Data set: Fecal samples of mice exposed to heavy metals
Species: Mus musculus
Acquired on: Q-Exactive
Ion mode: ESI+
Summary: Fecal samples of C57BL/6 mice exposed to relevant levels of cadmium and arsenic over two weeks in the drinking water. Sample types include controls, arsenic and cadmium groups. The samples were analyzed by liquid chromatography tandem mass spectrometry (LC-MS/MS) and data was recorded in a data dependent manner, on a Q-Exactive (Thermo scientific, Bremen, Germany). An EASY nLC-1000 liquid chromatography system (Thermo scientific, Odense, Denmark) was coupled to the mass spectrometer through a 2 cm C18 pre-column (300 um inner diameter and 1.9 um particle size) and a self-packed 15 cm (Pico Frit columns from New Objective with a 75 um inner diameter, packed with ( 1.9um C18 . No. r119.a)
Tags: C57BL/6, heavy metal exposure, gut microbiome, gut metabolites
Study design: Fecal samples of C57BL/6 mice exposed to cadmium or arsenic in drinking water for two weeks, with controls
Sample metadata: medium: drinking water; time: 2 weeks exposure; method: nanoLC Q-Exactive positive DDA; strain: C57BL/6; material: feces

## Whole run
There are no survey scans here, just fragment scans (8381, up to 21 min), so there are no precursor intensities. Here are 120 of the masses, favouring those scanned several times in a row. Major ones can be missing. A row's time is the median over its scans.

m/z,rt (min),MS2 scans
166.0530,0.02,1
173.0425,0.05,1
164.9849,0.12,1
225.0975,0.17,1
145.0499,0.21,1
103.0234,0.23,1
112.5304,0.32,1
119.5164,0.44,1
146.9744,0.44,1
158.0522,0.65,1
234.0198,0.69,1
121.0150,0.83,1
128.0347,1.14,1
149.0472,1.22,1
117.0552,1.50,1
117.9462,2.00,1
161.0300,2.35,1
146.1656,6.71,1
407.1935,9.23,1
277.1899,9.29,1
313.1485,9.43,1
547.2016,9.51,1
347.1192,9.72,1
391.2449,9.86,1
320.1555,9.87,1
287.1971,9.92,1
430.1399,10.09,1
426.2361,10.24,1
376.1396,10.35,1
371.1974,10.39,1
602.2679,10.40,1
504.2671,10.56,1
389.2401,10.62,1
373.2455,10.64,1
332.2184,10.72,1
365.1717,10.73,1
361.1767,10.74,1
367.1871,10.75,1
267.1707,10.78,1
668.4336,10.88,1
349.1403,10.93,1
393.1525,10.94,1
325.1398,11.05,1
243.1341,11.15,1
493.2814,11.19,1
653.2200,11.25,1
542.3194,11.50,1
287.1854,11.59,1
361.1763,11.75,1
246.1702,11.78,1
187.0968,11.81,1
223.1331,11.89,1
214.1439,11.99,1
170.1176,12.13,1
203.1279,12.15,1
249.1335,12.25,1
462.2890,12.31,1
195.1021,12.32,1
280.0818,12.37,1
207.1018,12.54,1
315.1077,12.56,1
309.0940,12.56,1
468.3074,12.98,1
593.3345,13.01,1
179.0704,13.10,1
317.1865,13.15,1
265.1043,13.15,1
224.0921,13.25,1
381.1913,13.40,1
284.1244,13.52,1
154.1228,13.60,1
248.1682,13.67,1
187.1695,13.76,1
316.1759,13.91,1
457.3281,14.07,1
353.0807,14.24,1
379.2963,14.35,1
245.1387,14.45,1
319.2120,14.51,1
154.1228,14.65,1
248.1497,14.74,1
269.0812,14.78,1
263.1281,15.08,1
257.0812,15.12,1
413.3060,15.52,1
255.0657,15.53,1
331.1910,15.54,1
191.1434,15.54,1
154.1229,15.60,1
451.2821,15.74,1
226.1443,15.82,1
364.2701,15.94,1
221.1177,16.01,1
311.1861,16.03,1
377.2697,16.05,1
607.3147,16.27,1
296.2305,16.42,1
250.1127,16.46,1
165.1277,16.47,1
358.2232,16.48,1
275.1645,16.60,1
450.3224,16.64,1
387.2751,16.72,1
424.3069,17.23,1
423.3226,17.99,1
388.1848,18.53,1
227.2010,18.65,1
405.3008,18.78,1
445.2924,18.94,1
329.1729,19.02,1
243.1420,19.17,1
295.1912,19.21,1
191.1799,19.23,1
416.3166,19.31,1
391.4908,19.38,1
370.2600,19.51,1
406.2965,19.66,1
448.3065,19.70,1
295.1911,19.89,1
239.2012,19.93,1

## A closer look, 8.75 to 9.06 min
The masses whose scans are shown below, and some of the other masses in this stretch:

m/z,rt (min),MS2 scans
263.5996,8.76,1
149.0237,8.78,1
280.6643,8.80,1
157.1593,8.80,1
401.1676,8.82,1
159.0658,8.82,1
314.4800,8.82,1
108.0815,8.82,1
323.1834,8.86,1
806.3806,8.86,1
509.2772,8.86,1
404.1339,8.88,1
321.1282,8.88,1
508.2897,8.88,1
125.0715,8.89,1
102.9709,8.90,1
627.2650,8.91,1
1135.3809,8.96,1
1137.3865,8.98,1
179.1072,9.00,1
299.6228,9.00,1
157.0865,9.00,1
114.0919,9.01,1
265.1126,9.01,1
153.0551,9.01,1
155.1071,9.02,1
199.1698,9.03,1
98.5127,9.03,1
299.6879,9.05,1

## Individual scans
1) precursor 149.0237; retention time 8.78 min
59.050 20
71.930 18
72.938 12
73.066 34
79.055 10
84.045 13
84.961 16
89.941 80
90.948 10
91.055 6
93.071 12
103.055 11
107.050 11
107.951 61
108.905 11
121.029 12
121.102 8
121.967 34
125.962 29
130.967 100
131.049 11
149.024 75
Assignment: Best ion formula, uncertain: C8H5O3+. A better scan would help confirm this. Much of the strong signal is not assigned to this ion.

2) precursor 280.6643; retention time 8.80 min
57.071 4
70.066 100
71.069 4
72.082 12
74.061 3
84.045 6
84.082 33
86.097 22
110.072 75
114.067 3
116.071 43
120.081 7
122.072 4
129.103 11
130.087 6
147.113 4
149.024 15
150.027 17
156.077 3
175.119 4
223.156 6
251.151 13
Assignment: Small ions: 72.082 C4H10N+, 70.066 C4H8N+. Often a marker: 70.066 (proline immonium); isomers are possible.

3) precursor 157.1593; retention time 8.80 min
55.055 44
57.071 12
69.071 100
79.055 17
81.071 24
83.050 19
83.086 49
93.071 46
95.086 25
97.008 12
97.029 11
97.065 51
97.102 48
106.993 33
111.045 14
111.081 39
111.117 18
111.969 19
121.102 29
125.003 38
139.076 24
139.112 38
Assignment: Ion C10H21O+, likely [M+H]+ of C10H20O; structure open.

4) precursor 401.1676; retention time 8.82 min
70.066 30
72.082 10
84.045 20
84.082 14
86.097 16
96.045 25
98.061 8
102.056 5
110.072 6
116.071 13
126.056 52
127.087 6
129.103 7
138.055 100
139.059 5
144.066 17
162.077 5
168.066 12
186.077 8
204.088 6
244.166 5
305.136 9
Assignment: Best ion formula, uncertain: C16H25N4O8+.
Fragment ions:
  70.066 C4H8N+
  72.082 C4H10N+
  84.045 C4H6NO+
  84.082 C5H10N+
  86.097 C5H12N+
  96.045 C5H6NO+
  98.061 C5H8NO+
  102.056 C4H8NO2+
  110.072 C5H8N3+
  116.071 C5H10NO2+
  126.056 C6H8NO2+
  127.087 C6H11N2O+
  129.103 C6H13N2O+
  138.055 C7H8NO2+
  144.066 C6H10NO3+
  162.077 C6H12NO4+
  168.066 C8H10NO3+
  186.077 C8H12NO4+
  204.088 C8H14NO5+
  305.136 C12H21N2O7+ loss of C4H4N2O

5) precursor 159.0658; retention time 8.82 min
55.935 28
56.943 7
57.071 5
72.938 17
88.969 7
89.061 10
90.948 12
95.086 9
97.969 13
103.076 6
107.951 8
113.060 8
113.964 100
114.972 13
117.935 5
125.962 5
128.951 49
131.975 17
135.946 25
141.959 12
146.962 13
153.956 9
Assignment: Ion C7H11O4+, likely [M+H]+ of C7H10O4; structure open. Much of the strong signal is not assigned to this ion.

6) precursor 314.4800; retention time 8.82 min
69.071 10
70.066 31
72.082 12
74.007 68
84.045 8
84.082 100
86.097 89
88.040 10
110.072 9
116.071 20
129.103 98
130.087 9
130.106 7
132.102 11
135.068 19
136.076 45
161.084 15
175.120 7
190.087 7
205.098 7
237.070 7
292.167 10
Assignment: Small ions: 110.072 C5H8N3+, 88.040 C3H6NO2+, 86.097 C5H12N+, 84.082 C5H10N+, 84.045 C4H6NO+, 72.082 C4H10N+, 70.066 C4H8N+, 69.071 C5H9+. Often a marker: 86.097 (leucine or isoleucine immonium), 84.082 (lysine or pipecolate immonium), 70.066 (proline immonium); isomers are possible.

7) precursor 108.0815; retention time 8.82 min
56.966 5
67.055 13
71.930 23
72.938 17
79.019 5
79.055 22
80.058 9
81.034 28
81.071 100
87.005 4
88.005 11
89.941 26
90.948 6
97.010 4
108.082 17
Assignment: Best ion formula, uncertain: C7H10N+. The call may need more than this one scan.
Fragment ions:
  67.055 C5H7+ loss of C2H3N
  79.055 C6H7+ loss of CH3N
  81.071 C6H9+ loss of HCN
  108.082 C7H10N+ precursor

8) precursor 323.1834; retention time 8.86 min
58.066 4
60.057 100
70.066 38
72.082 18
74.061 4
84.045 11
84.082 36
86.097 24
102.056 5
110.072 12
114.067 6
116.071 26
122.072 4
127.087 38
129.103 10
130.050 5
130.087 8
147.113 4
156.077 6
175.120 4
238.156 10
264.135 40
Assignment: Small ions: 156.077 C6H10N3O2+, 130.087 C6H12NO2+, 130.050 C5H8NO3+, 129.103 C6H13N2O+, 127.087 C6H11N2O+, 116.071 C5H10NO2+, 114.067 C4H8N3O+, 110.072 C5H8N3+, 102.056 C4H8NO2+, 86.097 C5H12N+, 84.082 C5H10N+, 84.045 C4H6NO+, 72.082 C4H10N+, 70.066 C4H8N+. Often a marker: 86.097 (leucine or isoleucine immonium), 84.082 (lysine or pipecolate immonium), 70.066 (proline immonium); isomers are possible. Candidate ion formulas, none certain: C14H23N6O3+, score 0.26.

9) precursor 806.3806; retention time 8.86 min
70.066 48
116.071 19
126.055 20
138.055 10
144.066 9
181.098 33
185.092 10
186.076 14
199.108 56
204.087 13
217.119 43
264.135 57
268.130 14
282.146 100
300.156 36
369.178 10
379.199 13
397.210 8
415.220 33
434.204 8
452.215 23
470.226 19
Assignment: Small ions: 144.066 C6H10NO3+, 126.055 C6H8NO2+, 116.071 C5H10NO2+, 70.066 C4H8N+. Often a marker: 70.066 (proline immonium); isomers are possible.

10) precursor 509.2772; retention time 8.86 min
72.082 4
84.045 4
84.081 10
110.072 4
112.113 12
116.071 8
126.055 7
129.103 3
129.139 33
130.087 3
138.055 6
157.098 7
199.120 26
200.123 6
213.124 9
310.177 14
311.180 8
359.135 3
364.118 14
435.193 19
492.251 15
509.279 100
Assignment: Best ion formula, uncertain: C28H37N4O5+.
Fragment ions:
  72.082 C4H10N+
  84.045 C4H6NO+
  84.081 C5H10N+
  110.072 C5H8N3+
  112.113 C7H14N+
  116.071 C5H10NO2+
  126.055 C6H8NO2+
  129.103 C6H13N2O+
  129.139 C7H17N2+
  130.087 C6H12NO2+
  138.055 C7H8NO2+
  157.098 C7H13N2O2+
  199.120 C8H15N4O2+
  213.124 C10H17N2O3+
  310.177 C15H24N3O4+
  311.180 C24H23+
  435.193 C25H27N2O5+ loss of C3H10N2
  492.251 C28H34N3O5+ loss of NH3
  509.279 C28H37N4O5+ precursor

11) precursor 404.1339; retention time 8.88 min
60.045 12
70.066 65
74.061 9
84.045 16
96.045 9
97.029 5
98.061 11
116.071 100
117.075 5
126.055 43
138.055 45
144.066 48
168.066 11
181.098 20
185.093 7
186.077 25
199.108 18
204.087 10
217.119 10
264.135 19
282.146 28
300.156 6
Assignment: Small ions: 144.066 C6H10NO3+, 126.055 C6H8NO2+, 116.071 C5H10NO2+, 98.061 C5H8NO+, 96.045 C5H6NO+, 84.045 C4H6NO+, 74.061 C3H8NO+, 70.066 C4H8N+, 60.045 C2H6NO+. Often a marker: 84.045 (glutamate or glutamine fragment), 70.066 (proline immonium); isomers are possible.

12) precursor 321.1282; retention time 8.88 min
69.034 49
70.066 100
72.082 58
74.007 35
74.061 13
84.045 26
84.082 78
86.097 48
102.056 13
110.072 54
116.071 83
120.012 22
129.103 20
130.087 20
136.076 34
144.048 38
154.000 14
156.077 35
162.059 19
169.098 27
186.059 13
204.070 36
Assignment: Small ions: 156.077 C6H10N3O2+, 136.076 C8H10NO+, 130.087 C6H12NO2+, 129.103 C6H13N2O+, 116.071 C5H10NO2+, 110.072 C5H8N3+, 102.056 C4H8NO2+, 86.097 C5H12N+, 84.082 C5H10N+, 84.045 C4H6NO+, 74.061 C3H8NO+, 72.082 C4H10N+, 70.066 C4H8N+, 69.034 C4H5O+. Often a marker: 136.076 (tyrosine immonium), 110.072 (histidine immonium), 86.097 (leucine or isoleucine immonium); isomers are possible. Candidate ion formulas, none certain: C16H21N2O3S+, score 0.17.

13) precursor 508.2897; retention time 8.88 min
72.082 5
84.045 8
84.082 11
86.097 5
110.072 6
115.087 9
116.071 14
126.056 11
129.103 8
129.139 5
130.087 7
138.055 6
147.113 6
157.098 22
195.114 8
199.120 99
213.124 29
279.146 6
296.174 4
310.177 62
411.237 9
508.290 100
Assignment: Small ions: 147.113 C6H15N2O2+, 138.055 C7H8NO2+, 130.087 C6H12NO2+, 129.139 C7H17N2+, 129.103 C6H13N2O+, 126.056 C6H8NO2+, 116.071 C5H10NO2+, 115.087 C5H11N2O+, 110.072 C5H8N3+, 86.097 C5H12N+, 84.082 C5H10N+, 84.045 C4H6NO+.

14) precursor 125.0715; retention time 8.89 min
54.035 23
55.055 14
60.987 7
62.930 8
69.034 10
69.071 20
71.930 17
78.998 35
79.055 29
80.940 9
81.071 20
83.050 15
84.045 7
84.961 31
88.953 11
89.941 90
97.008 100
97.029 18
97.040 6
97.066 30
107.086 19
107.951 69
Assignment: Best ion formula, uncertain: C6H9N2O+. The call may need more than this one scan. Much of the strong signal is not assigned to this ion.

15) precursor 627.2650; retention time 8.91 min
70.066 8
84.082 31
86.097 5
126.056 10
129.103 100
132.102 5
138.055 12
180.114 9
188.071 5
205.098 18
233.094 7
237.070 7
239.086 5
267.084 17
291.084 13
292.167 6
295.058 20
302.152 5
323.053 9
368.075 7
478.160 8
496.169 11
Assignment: Small ions: 138.055 C7H8NO2+, 129.103 C6H13N2O+, 126.056 C6H8NO2+, 84.082 C5H10N+, 70.066 C4H8N+. Often a marker: 84.082 (lysine or pipecolate immonium); isomers are possible.

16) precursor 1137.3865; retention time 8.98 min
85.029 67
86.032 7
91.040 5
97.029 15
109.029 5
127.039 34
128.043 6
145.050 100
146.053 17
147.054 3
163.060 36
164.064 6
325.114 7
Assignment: Small ions: 97.029 C5H5O2+, 91.040 C3H7O3+, 85.029 C4H5O2+.

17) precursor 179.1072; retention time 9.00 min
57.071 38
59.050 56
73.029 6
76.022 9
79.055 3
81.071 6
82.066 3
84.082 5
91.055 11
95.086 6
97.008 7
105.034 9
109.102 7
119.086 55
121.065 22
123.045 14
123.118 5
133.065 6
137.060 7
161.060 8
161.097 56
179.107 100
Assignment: Ion C11H15O2+, likely [M+H]+ of C11H14O2; structure open.
Fragment ions:
  57.071 C4H9+
  59.050 C3H7O+
  73.029 C3H5O2+
  79.055 C6H7+
  81.071 C6H9+ loss of C5H6O2
  91.055 C7H7+ loss of C4H8O2
  95.086 C7H11+ loss of C4H4O2
  105.034 C7H5O+ loss of C4H10O
  109.102 C8H13+ loss of C3H2O2
  119.086 C9H11+ loss of C2H4O2
  121.065 C8H9O+ loss of C3H6O
  123.045 C7H7O2+ loss of C4H8
  123.118 C9H15+ loss of C2O2
  133.065 C9H9O+ loss of C2H6O
  137.060 C8H9O2+ loss of C3H6
  161.097 C11H13O+ loss of H2O
  179.107 C11H15O2+ precursor
Structure candidates for C11H14O2 [M+H]+, most likely first:
  4-tert-Butylbenzoic acid, CC(C)(C)c1ccc(C(=O)O)cc1 (0.08)
  3-methyl-3-phenylbutanoic acid, CC(C)(CC(=O)O)c1ccccc1 (0.07)
  none of these (0.85)

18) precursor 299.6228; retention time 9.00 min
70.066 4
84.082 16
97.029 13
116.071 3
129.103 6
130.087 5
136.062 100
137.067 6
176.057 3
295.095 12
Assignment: Small ions: 97.029 C5H5O2+, 84.082 C5H10N+. Often a marker: 84.082 (lysine or pipecolate immonium); isomers are possible.

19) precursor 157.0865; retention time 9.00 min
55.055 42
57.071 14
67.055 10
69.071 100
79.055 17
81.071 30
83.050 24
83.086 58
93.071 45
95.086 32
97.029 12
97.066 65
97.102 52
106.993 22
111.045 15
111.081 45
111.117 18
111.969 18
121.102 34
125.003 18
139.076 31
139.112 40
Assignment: Ion formula C8H13O3+; adduct and structure open.
Fragment ions:
  55.055 C4H7+
  57.071 C4H9+
  67.055 C5H7+ loss of C3H6O3
  69.071 C5H9+ loss of C3H4O3
  79.055 C6H7+ loss of C2H6O3
  81.071 C6H9+ loss of C2H4O3
  83.050 C5H7O+ loss of C3H6O2
  83.086 C6H11+ loss of C2H2O3
  93.071 C7H9+ loss of CH2O2 + H2O
  95.086 C7H11+ loss of CH2O3
  97.029 C5H5O2+ loss of C3H8O
  97.066 C6H9O+ loss of C2H4O2
  111.045 C6H7O2+ loss of C2H6O
  111.081 C7H11O+ loss of CH2O2
  139.076 C8H11O2+ loss of H2O

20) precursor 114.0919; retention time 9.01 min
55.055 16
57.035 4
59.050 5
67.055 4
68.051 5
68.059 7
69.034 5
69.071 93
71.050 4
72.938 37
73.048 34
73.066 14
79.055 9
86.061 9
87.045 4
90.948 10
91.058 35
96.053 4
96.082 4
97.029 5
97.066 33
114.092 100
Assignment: Ion formula C6H12NO+; adduct and structure open.
Fragment ions:
  55.055 C4H7+ loss of C2H5NO
  57.035 C3H5O+ loss of C3H7N
  59.050 C3H7O+ loss of C3H5N
  67.055 C5H7+ loss of CH5NO
  68.051 C4H6N+ loss of C2H6O
  69.034 C4H5O+ loss of C2H7N
  69.071 C5H9+ loss of CH3NO
  73.066 C4H9O+ loss of C2H3N
  79.055 C6H7+ loss of H2O + NH3
  86.061 C4H8NO+ loss of C2H4
  97.066 C6H9O+ loss of NH3
  114.092 C6H12NO+ precursor

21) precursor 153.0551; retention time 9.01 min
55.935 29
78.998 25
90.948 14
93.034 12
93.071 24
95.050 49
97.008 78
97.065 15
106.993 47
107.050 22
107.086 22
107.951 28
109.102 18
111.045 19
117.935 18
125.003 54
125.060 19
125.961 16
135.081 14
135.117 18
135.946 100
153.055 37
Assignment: Best ion formula, uncertain: C8H9O3+. This ion alone may not settle the call. Much of the strong signal is not assigned to this ion.

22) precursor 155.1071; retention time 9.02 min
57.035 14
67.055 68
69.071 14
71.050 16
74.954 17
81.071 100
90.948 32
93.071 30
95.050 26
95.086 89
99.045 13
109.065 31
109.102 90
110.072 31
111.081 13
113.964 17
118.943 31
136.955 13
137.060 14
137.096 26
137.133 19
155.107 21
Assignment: Ion C9H15O2+, likely [M+H]+ of C9H14O2; structure open.
Fragment ions:
  57.035 C3H5O+ loss of C6H10O
  67.055 C5H7+ loss of C4H8O2
  69.071 C5H9+ loss of C4H6O2
  71.050 C4H7O+ loss of C5H8O
  81.071 C6H9+ loss of C3H6O2
  93.071 C7H9+ loss of C2H6O2
  95.050 C6H7O+ loss of C3H8O
  95.086 C7H11+ loss of C2H4O2
  99.045 C5H7O2+ loss of C4H8
  109.065 C7H9O+ loss of C2H6O
  109.102 C8H13+ loss of CH2O2
  111.081 C7H11O+ loss of C2H4O
  137.096 C9H13O+ loss of H2O
  155.107 C9H15O2+ precursor

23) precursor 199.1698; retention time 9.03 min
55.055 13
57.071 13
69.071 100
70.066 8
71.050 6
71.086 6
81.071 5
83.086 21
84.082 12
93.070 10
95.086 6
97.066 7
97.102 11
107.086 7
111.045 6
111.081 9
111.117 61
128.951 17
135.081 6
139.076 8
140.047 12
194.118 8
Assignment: Small ions: 111.117 C8H15+, 111.081 C7H11O+, 97.102 C7H13+, 97.066 C6H9O+, 95.086 C7H11+, 83.086 C6H11+, 81.071 C6H9+, 71.086 C5H11+, 71.050 C4H7O+, 69.071 C5H9+.

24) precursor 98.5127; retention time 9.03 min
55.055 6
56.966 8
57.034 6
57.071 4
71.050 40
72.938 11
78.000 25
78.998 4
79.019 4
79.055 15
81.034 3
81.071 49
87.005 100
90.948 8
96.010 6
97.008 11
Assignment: Not annotated.

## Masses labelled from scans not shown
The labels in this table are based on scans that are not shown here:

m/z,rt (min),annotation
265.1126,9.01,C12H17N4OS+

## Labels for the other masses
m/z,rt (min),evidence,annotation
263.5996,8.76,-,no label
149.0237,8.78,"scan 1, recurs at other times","tentatively C8H5O3+ (the spectrum may be mixed) (perhaps background, or a peak's tail)"
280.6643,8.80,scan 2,no label
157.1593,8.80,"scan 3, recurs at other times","probably C10H20O [M+H]+ (perhaps background, or a peak's tail)"
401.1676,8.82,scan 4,tentatively C16H25N4O8+
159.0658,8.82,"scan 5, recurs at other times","probably C7H10O4 [M+H]+ (the spectrum may be mixed) (perhaps background, or a peak's tail)"
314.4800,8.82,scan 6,no label
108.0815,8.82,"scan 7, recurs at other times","tentatively C7H10N+ (perhaps background, or a peak's tail)"
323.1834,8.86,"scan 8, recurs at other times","no label (perhaps background, or a peak's tail)"
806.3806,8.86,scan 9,no label
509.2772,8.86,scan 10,tentatively C28H37N4O5+
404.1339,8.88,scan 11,no label
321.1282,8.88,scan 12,no label
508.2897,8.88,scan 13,no label
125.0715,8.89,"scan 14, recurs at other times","tentatively C6H9N2O+ (the spectrum may be mixed) (perhaps background, or a peak's tail)"
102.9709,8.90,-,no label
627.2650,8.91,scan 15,no label
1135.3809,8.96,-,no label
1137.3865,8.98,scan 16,no label
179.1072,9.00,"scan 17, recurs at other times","probably C11H14O2 [M+H]+ (perhaps background, or a peak's tail)"
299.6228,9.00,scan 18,no label
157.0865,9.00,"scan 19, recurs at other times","C8H13O3+ (perhaps background, or a peak's tail)"
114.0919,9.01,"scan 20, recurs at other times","C6H12NO+ (perhaps background, or a peak's tail)"
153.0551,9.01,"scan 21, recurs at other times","tentatively C8H9O3+ (the spectrum may be mixed) (perhaps background, or a peak's tail)"
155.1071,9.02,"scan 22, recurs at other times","probably C9H14O2 [M+H]+ (perhaps background, or a peak's tail)"
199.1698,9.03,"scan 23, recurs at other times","no label (perhaps background, or a peak's tail)"
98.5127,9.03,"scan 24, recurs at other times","no label (perhaps background, or a peak's tail)"
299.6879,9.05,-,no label